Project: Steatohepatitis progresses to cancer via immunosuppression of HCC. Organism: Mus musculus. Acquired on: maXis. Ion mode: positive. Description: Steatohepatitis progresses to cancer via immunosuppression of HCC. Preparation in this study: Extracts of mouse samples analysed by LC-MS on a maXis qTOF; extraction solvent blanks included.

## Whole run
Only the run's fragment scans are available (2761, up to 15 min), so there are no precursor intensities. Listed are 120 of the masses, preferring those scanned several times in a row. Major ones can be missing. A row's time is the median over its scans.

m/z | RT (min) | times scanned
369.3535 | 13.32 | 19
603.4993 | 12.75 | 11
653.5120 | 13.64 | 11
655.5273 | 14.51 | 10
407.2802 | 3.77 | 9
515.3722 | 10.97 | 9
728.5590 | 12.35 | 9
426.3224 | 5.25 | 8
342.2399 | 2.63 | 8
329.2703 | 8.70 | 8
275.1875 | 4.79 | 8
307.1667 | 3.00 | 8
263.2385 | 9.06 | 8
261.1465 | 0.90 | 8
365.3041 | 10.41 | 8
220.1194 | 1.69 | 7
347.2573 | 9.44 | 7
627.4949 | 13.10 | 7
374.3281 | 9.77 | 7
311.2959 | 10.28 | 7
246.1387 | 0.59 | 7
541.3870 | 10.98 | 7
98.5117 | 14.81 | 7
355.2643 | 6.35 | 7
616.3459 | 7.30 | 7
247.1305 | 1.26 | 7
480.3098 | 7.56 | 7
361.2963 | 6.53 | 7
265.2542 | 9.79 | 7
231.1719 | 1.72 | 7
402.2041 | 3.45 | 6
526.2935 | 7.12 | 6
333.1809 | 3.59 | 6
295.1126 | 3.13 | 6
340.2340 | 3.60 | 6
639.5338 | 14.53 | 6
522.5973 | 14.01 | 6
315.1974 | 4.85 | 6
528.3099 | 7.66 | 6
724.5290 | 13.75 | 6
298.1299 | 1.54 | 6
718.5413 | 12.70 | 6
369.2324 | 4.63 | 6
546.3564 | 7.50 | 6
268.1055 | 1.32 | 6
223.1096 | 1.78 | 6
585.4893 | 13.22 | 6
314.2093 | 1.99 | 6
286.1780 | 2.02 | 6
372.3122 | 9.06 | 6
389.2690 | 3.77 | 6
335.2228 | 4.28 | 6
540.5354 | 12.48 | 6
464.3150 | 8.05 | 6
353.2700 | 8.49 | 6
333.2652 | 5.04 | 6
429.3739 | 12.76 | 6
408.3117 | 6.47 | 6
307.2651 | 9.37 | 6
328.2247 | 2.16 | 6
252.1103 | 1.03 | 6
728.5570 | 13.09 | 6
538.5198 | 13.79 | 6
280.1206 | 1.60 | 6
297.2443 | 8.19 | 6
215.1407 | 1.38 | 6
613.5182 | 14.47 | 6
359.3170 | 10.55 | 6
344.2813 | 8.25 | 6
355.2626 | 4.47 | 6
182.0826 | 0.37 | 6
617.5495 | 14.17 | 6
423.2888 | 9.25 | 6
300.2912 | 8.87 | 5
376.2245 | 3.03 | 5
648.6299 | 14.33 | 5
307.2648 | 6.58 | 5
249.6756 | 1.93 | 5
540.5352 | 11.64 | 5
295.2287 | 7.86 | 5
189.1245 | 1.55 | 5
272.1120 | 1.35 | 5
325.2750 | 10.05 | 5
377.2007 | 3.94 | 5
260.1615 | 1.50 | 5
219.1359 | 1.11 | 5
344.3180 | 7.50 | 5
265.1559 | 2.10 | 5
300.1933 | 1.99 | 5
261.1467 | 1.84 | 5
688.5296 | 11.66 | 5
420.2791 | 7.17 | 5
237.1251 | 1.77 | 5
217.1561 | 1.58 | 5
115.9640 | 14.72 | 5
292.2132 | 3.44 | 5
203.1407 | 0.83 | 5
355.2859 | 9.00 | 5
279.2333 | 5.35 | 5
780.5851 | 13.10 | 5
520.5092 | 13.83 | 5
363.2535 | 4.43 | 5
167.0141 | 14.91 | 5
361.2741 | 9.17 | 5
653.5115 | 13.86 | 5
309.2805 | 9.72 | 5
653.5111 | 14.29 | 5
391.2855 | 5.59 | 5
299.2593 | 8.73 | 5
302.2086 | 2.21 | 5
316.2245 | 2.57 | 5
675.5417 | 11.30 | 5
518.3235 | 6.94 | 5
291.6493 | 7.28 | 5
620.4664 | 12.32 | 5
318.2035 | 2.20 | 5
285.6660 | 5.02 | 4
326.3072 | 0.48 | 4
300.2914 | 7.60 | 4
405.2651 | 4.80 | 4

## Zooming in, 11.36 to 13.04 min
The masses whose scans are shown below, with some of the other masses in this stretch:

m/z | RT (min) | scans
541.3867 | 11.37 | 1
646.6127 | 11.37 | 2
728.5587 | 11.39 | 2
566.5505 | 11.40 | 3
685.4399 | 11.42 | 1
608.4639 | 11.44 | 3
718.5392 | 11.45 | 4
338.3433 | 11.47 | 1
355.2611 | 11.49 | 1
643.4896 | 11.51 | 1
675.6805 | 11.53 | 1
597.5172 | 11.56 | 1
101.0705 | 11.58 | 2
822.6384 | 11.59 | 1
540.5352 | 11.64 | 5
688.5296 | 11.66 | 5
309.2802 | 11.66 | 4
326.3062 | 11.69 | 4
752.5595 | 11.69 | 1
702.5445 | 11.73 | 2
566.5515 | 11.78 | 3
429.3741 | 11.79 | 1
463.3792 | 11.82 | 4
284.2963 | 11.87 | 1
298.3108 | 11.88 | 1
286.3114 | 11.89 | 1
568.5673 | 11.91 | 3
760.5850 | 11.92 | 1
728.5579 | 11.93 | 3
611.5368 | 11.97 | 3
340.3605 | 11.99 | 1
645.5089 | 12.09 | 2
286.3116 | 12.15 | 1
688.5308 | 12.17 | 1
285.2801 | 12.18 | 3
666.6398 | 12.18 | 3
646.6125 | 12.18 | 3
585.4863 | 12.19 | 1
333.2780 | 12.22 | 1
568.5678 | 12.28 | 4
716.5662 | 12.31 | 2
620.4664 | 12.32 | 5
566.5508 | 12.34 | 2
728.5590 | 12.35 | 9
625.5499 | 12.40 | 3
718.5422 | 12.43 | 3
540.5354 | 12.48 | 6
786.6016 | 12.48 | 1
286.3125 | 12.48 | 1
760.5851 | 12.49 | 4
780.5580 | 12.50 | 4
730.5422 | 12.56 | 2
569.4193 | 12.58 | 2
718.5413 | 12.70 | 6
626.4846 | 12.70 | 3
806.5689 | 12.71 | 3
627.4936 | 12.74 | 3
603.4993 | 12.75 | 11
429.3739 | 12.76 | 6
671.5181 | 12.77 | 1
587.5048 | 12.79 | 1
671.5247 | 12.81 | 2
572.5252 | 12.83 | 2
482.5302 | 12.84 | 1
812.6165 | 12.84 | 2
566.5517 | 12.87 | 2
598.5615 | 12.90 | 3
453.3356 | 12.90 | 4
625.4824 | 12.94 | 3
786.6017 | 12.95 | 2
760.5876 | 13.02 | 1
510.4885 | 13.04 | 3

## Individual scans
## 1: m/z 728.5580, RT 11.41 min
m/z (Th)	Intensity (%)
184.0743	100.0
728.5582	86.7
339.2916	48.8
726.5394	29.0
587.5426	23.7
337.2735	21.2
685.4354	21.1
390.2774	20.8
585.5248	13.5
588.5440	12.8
Best ion formula, uncertain: C41H79NO7P+. Confidence 0.75. Likely class: Glycerophospholipids.
Peak assignments: 184.0743 C5H15NO4P+; 337.2735 C21H37O3+; 339.2916 C21H39O3+; 585.5248 C39H69O3+; 587.5426 C39H71O3+; 728.5582 C41H79NO7P+ (precursor)

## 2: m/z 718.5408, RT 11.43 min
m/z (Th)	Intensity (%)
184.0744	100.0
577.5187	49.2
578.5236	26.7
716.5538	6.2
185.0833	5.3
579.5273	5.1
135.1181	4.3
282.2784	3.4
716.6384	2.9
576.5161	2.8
The ion is C39H77NO8P+. Confidence 0.99. Likely class: Glycerophospholipids.
Peak assignments: 135.1181 C10H15+; 184.0744 C5H15NO4P+; 577.5187 C37H69O4+

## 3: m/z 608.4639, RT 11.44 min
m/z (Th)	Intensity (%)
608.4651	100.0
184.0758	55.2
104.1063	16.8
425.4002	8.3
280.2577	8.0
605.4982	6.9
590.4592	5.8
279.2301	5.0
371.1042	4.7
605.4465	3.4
Level 3: LPC 24:0 | C32H66NO7P | [M+H]+.
Peak assignments: 104.1063 C5H14NO+; 184.0758 C12H10NO+; 425.4002 C27H53O3+; 590.4592 C32H65NO6P+ (loss of H2O); 608.4651 C32H67NO7P+ (precursor)

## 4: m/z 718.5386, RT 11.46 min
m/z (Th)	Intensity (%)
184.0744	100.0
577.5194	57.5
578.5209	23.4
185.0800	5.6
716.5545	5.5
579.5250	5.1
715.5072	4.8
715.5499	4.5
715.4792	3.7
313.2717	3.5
The ion is C39H77NO8P+. Confidence 1.00. Likely class: Glycerophospholipids.
Peak assignments: 184.0744 C5H15NO4P+; 577.5194 C37H69O4+

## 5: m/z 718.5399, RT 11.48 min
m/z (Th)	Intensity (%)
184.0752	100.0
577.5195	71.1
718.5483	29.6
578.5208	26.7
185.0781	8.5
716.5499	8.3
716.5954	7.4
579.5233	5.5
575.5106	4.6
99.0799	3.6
The ion is C39H77NO8P+. Confidence 1.00. Likely class: Glycerophospholipids.
Peak assignments: 577.5195 C37H69O4+; 718.5483 C39H77NO8P+ (precursor)

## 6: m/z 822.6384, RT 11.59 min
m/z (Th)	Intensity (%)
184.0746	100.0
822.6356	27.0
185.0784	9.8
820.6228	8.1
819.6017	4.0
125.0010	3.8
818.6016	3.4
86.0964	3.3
Level 3: PC O-40:5 | C48H88NO7P | [M+H]+.
Peak assignments: 184.0746 C5H15NO4P+; 822.6356 C48H89NO7P+ (precursor)

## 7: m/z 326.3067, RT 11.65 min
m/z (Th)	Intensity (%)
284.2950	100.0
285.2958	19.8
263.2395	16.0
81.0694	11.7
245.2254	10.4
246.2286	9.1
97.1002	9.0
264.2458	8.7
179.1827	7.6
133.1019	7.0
The ion is C20H40NO2+. Possibly formed in the source. Confidence 1.00.
Peak assignments: 81.0694 C6H9+; 97.1002 C7H13+; 133.1019 C10H13+; 245.2254 C18H29+; 263.2395 C18H31O+; 284.2950 C18H38NO+ (loss of C2H2O)

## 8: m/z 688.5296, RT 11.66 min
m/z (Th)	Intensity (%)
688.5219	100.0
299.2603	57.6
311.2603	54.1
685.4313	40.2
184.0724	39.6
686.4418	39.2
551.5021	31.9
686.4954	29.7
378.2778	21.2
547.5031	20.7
Precursor ion composition C38H75NO7P+; no structure assigned.
Peak assignments: 299.2603 C18H35O3+; 311.2603 C19H35O3+; 551.5021 C35H67O4+; 688.5219 C38H75NO7P+ (precursor)

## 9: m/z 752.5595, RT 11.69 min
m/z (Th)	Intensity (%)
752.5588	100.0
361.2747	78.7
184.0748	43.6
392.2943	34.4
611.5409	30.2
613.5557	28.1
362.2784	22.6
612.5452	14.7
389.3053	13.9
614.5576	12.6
The ion is C43H79NO7P+. Confidence 1.00. Likely class: Glycerophospholipids.
Peak assignments: 184.0748 C5H15NO4P+; 361.2747 C23H37O3+; 389.3053 C25H41O3+; 611.5409 C41H71O3+; 613.5557 C41H73O3+; 752.5588 C43H79NO7P+ (precursor)

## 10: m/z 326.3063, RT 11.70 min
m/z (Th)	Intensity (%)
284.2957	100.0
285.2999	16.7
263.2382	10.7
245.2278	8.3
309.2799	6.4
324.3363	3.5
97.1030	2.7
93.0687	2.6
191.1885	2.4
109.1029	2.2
The ion is C20H40NO2+. Confidence 1.00.
Peak assignments: 245.2278 C18H29+; 263.2382 C18H31O+; 284.2957 C18H38NO+ (loss of C2H2O); 309.2799 C20H37O2+ (loss of NH3)

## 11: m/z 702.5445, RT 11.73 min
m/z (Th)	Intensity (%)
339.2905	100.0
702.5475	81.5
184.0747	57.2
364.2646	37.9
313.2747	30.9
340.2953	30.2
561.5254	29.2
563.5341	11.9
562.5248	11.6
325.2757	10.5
The ion is C39H77NO7P+. Confidence 0.98. Likely class: Glycerophospholipids.
Peak assignments: 184.0747 C5H15NO4P+; 313.2747 C19H37O3+; 325.2757 C20H37O3+; 339.2905 C21H39O3+; 561.5254 C37H69O3+; 702.5475 C39H77NO7P+ (precursor)

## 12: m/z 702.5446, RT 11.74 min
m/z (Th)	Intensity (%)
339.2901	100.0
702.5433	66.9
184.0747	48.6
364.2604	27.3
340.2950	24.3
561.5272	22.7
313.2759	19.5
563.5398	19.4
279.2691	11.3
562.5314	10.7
The ion is C39H77NO7P+. Confidence 1.00. Likely class: Glycerophospholipids.
Peak assignments: 184.0747 C5H15NO4P+; 279.2691 C19H35O+; 313.2759 C19H37O3+; 339.2901 C21H39O3+; 364.2604 C18H39NO4P+; 561.5272 C37H69O3+; 563.5398 C37H71O3+; 702.5433 C39H77NO7P+ (precursor)

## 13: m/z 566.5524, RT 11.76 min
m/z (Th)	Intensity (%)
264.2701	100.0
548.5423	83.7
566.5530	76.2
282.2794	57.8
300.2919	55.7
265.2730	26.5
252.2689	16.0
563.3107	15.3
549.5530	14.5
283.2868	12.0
ceramide; Cer 18:1;O2/18:0; C36H71NO3; [M+H]+.
Peak assignments: 252.2689 C17H34N+; 264.2701 C18H34N+; 282.2794 C18H36NO+; 300.2919 C18H38NO2+; 548.5423 C36H70NO2+ (loss of H2O); 566.5530 C36H72NO3+ (precursor)

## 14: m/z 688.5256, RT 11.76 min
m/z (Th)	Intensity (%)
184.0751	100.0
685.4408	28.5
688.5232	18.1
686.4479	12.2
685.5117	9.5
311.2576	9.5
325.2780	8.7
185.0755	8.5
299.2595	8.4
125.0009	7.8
Tentatively the lipid PC O-30:2 (C38H74NO7P, [M+H]+). Confidence 0.58.
Peak assignments: 125.0009 C2H6O4P+; 299.2595 C18H35O3+; 311.2576 C19H35O3+; 688.5232 C38H75NO7P+ (precursor)

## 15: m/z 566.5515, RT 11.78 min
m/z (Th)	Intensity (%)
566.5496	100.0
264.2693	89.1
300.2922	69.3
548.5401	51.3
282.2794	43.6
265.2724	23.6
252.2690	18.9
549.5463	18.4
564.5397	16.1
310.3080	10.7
[M+H]+ of Cer 18:1;O2/18:0, C36H71NO3 (rule-based lipid annotation).
Peak assignments: 252.2690 C17H34N+; 264.2693 C18H34N+; 282.2794 C18H36NO+; 300.2922 C18H38NO2+; 548.5401 C36H70NO2+ (loss of H2O); 566.5496 C36H72NO3+ (precursor)

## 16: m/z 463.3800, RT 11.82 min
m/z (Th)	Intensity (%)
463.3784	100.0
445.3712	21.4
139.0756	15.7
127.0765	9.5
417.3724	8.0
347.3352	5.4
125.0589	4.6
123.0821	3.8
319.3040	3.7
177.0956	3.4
The ion is C29H51O4+. Confidence 0.97.
Peak assignments: 123.0821 C8H11O+; 125.0589 C7H9O2+; 127.0765 C7H11O2+; 139.0756 C8H11O2+; 417.3724 C28H49O2+ (loss of CH2O2); 445.3712 C29H49O3+ (loss of H2O); 463.3784 C29H51O4+ (precursor)

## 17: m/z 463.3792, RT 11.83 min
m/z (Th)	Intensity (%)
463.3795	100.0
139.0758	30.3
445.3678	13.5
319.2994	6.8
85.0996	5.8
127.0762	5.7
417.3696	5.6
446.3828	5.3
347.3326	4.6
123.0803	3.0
Best ion formula, uncertain: C29H51O4+. Confidence 0.55.
Peak assignments: 123.0803 C8H11O+; 127.0762 C7H11O2+; 139.0758 C8H11O2+; 319.2994 C22H39O+; 347.3326 C24H43O+; 445.3678 C29H49O3+ (loss of H2O); 463.3795 C29H51O4+ (precursor)

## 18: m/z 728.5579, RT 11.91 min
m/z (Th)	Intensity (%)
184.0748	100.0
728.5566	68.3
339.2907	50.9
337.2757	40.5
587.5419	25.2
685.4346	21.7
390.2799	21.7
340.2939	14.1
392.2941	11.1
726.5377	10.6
The ion is C41H79NO7P+. Confidence 1.00. Likely class: Glycerophospholipids.
Peak assignments: 184.0748 C5H15NO4P+; 337.2757 C21H37O3+; 339.2907 C21H39O3+; 587.5419 C39H71O3+; 728.5566 C41H79NO7P+ (precursor)

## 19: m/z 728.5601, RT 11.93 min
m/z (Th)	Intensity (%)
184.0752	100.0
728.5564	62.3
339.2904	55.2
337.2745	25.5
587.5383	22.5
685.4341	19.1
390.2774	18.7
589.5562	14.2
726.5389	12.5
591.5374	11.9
The ion is C41H79NO7P+. Confidence 1.00. Likely class: Glycerophospholipids.
Peak assignments: 337.2745 C21H37O3+; 339.2904 C21H39O3+; 587.5383 C39H71O3+; 589.5562 C39H73O3+; 591.5374 C38H71O4+; 728.5564 C41H79NO7P+ (precursor)

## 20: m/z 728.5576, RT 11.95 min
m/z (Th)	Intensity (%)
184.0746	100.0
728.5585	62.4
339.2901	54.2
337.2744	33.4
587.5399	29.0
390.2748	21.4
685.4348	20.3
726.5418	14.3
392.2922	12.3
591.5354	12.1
The ion is C41H79NO7P+. Confidence 1.00. Likely class: Glycerophospholipids.
Peak assignments: 184.0746 C5H15NO4P+; 337.2744 C21H37O3+; 339.2901 C21H39O3+; 390.2748 C24H38O4+•; 392.2922 C20H43NO4P+; 587.5399 C39H71O3+; 591.5354 C38H71O4+; 728.5585 C41H79NO7P+ (precursor)

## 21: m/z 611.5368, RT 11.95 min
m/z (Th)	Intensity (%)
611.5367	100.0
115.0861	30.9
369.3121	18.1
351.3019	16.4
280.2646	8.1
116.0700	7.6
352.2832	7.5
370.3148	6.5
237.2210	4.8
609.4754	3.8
C36H71N2O5+; most likely C36H70N2O5 as [M+H]+. No structure assigned. Confidence 0.94. Likely class: Carboxylic acids and derivatives.
Ranked candidates for C36H70N2O5 [M+H]+: CCCCCCCCCCCCCC(CC(=O)NC(CCCN)C(=O)O)OC(=O)CCCCCCCCCCCC(C)C (in silico) (0.08); CCCCCCCCCCCCCCC(=O)OC(CCCCCCCCCCCCC)CC(=O)NC(CCCN)C(=O)O (in silico) (0.03); CC(C)CCCCCCCCCCCC(=O)OC(CCCCCCCCCCC(C)C)CC(=O)NC(CCCN)C(=O)O (in silico) (0.03); other (0.86)
Peak assignments: 115.0861 C5H11N2O+; 116.0700 C5H10NO2+; 237.2210 C16H29O+; 280.2646 C18H34NO+; 351.3019 C21H39N2O2+; 352.2832 C21H38NO3+; 369.3121 C21H41N2O3+; 611.5367 C36H71N2O5+ (precursor)

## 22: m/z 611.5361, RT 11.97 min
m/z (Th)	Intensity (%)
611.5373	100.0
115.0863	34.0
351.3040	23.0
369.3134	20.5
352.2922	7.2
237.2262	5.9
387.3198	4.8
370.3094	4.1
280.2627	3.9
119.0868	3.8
C36H71N2O5+; most likely C36H70N2O5 as [M+H]+. No structure assigned. Confidence 0.95. Likely class: Carboxylic acids and derivatives.
Ranked candidates for C36H70N2O5 [M+H]+: CCCCCCCCCCCCCC(CC(=O)NC(CCCN)C(=O)O)OC(=O)CCCCCCCCCCCC(C)C (in silico) (0.08); CCCCCCCCCCCCCCC(=O)OC(CCCCCCCCCCCCC)CC(=O)NC(CCCN)C(=O)O (in silico) (0.03); CC(C)CCCCCCCCCCCC(=O)OC(CCCCCCCCCCC(C)C)CC(=O)NC(CCCN)C(=O)O (in silico) (0.03); other (0.86)
Peak assignments: 115.0863 C5H11N2O+; 119.0868 C9H11+; 280.2627 C18H34NO+; 351.3040 C21H39N2O2+; 369.3134 C21H41N2O3+; 611.5373 C36H71N2O5+ (precursor)

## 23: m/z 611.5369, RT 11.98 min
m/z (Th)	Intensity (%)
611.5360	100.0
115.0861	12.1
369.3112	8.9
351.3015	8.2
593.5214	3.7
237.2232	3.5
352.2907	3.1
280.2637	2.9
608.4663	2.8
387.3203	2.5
C36H71N2O5+; most likely C36H70N2O5 as [M+H]+. No structure assigned. Confidence 0.94. Likely class: Carboxylic acids and derivatives.
Ranked candidates for C36H70N2O5 [M+H]+: CCCCCCCCCCCCCC(CC(=O)NC(CCCN)C(=O)O)OC(=O)CCCCCCCCCCCC(C)C (in silico) (0.08); CCCCCCCCCCCCCCC(=O)OC(CCCCCCCCCCCCC)CC(=O)NC(CCCN)C(=O)O (in silico) (0.03); CC(C)CCCCCCCCCCCC(=O)OC(CCCCCCCCCCC(C)C)CC(=O)NC(CCCN)C(=O)O (in silico) (0.03); other (0.86)
Peak assignments: 115.0861 C5H11N2O+; 237.2232 C16H29O+; 280.2637 C18H34NO+; 351.3015 C21H39N2O2+; 369.3112 C21H41N2O3+; 387.3203 C21H43N2O4+; 611.5360 C36H71N2O5+ (precursor)

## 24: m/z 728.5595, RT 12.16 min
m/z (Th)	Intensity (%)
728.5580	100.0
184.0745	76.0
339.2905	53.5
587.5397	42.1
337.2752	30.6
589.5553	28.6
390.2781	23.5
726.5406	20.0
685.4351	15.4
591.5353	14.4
The ion is C41H79NO7P+. Confidence 1.00. Likely class: Glycerophospholipids.
Peak assignments: 184.0745 C5H15NO4P+; 337.2752 C21H37O3+; 339.2905 C21H39O3+; 587.5397 C39H71O3+; 589.5553 C39H73O3+; 591.5353 C38H71O4+; 728.5580 C41H79NO7P+ (precursor)

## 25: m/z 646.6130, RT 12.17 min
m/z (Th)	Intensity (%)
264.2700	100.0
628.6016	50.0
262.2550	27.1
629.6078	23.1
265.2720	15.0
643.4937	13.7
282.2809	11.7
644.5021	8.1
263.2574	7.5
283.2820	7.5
The fragments point to ceramide: Cer 18:1;O2/24:2, C42H79NO3, [M+H]+.
Peak assignments: 262.2550 C18H32N+; 264.2700 C18H34N+; 282.2809 C18H36NO+; 628.6016 C42H78NO2+ (loss of H2O)

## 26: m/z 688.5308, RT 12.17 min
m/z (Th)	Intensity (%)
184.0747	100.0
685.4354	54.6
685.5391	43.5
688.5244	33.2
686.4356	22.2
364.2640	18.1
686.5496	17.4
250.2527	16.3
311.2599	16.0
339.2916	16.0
Level 3: PC O-30:2 | C38H74NO7P | [M+H]+.
Peak assignments: 184.0747 C5H15NO4P+; 250.2527 C17H32N+; 311.2599 C19H35O3+; 339.2916 C21H39O3+; 688.5244 C38H75NO7P+ (precursor)

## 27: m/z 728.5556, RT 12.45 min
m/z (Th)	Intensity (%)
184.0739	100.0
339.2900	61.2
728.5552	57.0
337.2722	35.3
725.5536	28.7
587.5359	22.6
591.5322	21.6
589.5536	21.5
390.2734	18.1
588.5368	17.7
Best ion formula, uncertain: C41H79NO7P+. Confidence 0.85. Likely class: Glycerophospholipids. A better scan would help confirm this.
Peak assignments: 184.0739 C5H15NO4P+; 337.2722 C21H37O3+; 339.2900 C21H39O3+; 588.5368 C38H70NO3+; 728.5552 C41H79NO7P+ (precursor)

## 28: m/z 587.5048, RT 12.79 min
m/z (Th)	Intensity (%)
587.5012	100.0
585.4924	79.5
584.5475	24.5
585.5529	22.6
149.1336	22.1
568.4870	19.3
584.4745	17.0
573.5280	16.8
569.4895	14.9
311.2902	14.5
Best ion formula, uncertain: C38H67O4+.

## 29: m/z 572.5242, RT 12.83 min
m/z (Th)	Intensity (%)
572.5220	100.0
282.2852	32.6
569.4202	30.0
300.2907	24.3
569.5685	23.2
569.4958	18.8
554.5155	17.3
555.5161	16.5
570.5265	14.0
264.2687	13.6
Best ion formula, uncertain: C34H70NO5+.

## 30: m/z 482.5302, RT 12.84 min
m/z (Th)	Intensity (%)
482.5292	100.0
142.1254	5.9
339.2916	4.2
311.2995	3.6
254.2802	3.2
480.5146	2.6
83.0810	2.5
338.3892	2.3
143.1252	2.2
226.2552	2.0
No confident formula. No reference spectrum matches.

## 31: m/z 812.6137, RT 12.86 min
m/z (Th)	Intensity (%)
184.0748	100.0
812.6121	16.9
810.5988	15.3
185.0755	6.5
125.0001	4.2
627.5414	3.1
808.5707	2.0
Likely the lipid PC 38:3 (C46H86NO8P, [M+H]+). Confidence 0.90.
Peak assignments: 125.0001 C2H6O4P+; 184.0748 C5H15NO4P+; 812.6121 C46H87NO8P+ (precursor)

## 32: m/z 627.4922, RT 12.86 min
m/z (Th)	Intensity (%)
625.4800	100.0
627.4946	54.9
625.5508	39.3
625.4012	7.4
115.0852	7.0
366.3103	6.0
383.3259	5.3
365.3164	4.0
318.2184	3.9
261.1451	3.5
Best ion formula, uncertain: C38H68NaO5+. A better scan would help confirm this.

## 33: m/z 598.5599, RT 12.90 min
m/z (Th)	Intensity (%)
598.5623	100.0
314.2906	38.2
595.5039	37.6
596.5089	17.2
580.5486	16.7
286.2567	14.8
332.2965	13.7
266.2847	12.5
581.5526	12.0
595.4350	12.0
Neutral losses: H2O to 580.5486. No confident formula. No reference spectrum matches.

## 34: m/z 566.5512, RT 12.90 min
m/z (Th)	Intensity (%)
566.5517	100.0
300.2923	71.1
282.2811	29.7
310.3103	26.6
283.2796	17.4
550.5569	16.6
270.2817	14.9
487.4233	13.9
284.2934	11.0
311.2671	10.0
Best ion formula, uncertain: C36H72NO3+. Confidence 0.89.
Ranked candidates for C36H71NO3 [M+H]+: CCCCCCCCCCCCCCCCCC(=O)NCCCCCCCCCCCCCCCCCC(=O)O (0.21); other (0.79)
Peak assignments: 270.2817 C17H36NO+; 282.2811 C18H36NO+; 300.2923 C18H38NO2+; 310.3103 C20H40NO+; 566.5517 C36H72NO3+ (precursor)

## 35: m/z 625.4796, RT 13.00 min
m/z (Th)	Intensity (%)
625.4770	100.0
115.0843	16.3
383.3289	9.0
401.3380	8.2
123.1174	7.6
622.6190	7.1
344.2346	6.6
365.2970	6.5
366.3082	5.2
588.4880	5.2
Best ion formula, uncertain: C38H66NaO5+. This ion alone may not settle the call.

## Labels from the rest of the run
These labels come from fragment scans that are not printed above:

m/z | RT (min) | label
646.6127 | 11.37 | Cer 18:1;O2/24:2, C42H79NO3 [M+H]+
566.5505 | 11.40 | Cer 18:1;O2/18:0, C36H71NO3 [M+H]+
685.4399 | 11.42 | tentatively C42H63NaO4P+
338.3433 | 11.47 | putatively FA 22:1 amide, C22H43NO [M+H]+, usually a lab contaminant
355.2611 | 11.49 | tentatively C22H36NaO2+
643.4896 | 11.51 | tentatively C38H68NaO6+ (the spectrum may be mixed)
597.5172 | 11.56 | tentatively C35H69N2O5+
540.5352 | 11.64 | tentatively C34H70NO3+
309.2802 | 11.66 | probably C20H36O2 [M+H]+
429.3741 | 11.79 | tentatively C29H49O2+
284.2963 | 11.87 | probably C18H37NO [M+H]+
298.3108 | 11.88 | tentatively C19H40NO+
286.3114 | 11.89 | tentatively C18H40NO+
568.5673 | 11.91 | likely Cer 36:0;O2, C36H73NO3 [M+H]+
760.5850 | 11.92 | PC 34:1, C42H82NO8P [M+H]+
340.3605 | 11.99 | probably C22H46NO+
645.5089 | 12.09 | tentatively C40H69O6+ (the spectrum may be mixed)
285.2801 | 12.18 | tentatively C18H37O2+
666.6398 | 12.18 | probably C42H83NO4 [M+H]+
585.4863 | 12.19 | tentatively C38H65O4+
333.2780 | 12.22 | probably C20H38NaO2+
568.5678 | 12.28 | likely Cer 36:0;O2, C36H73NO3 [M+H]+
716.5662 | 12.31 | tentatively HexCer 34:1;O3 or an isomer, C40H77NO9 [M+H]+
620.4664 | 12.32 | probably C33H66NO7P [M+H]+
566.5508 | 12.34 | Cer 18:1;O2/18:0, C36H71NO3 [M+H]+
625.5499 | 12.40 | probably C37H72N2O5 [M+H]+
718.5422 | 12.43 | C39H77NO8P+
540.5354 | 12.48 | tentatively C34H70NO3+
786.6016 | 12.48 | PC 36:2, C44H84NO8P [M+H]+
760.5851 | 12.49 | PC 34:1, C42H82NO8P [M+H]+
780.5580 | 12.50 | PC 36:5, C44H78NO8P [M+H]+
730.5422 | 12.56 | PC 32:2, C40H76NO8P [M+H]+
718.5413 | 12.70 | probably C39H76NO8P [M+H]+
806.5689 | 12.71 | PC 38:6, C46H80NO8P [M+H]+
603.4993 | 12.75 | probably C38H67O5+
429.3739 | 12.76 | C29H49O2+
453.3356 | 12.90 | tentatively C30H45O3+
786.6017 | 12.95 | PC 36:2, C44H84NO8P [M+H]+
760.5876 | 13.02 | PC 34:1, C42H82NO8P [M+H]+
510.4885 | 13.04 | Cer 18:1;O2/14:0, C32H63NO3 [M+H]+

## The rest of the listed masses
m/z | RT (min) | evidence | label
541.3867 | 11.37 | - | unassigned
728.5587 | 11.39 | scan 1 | tentatively C41H79NO7P+
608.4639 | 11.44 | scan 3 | LPC 24:0, C32H66NO7P [M+H]+
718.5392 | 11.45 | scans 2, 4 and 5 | C39H77NO8P+
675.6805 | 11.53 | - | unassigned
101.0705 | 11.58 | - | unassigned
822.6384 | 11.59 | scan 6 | PC O-40:5, C48H88NO7P [M+H]+
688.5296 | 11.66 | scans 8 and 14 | tentatively PC O-30:2, C38H74NO7P [M+H]+
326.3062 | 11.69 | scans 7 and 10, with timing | probably [M+NH4]+ of the molecule that gives 309.2802 (C20H36O2)
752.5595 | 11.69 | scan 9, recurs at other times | C43H79NO7P+ (perhaps background, or a peak's tail)
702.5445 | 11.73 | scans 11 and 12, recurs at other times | C39H77NO7P+ (perhaps background, or a peak's tail)
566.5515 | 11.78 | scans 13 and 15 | Cer 18:1;O2/18:0, C36H71NO3 [M+H]+
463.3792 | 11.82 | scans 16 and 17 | C29H51O4+
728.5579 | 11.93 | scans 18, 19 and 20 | C41H79NO7P+
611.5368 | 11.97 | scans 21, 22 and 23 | probably C36H70N2O5 [M+H]+
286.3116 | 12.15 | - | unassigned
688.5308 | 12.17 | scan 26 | PC O-30:2, C38H74NO7P [M+H]+
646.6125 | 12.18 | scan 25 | Cer 18:1;O2/24:2, C42H79NO3 [M+H]+
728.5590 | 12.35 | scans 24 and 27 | C41H79NO7P+
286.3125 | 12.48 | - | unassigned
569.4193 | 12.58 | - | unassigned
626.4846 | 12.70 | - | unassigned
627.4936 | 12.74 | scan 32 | tentatively C38H68NaO5+
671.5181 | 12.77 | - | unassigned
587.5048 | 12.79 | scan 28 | tentatively C38H67O4+
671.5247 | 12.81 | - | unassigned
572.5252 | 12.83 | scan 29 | tentatively C34H70NO5+
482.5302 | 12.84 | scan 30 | unassigned
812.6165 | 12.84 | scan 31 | likely PC 38:3, C46H86NO8P [M+H]+
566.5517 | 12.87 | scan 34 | tentatively C36H72NO3+
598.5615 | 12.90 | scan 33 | unassigned
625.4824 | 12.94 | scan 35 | tentatively C38H66NaO5+

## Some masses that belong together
- At 11.66 min, 2 masses probably come from one molecule, C20H36O2: 309.2802 [M+H]+ and 326.3062 [M+NH4]+.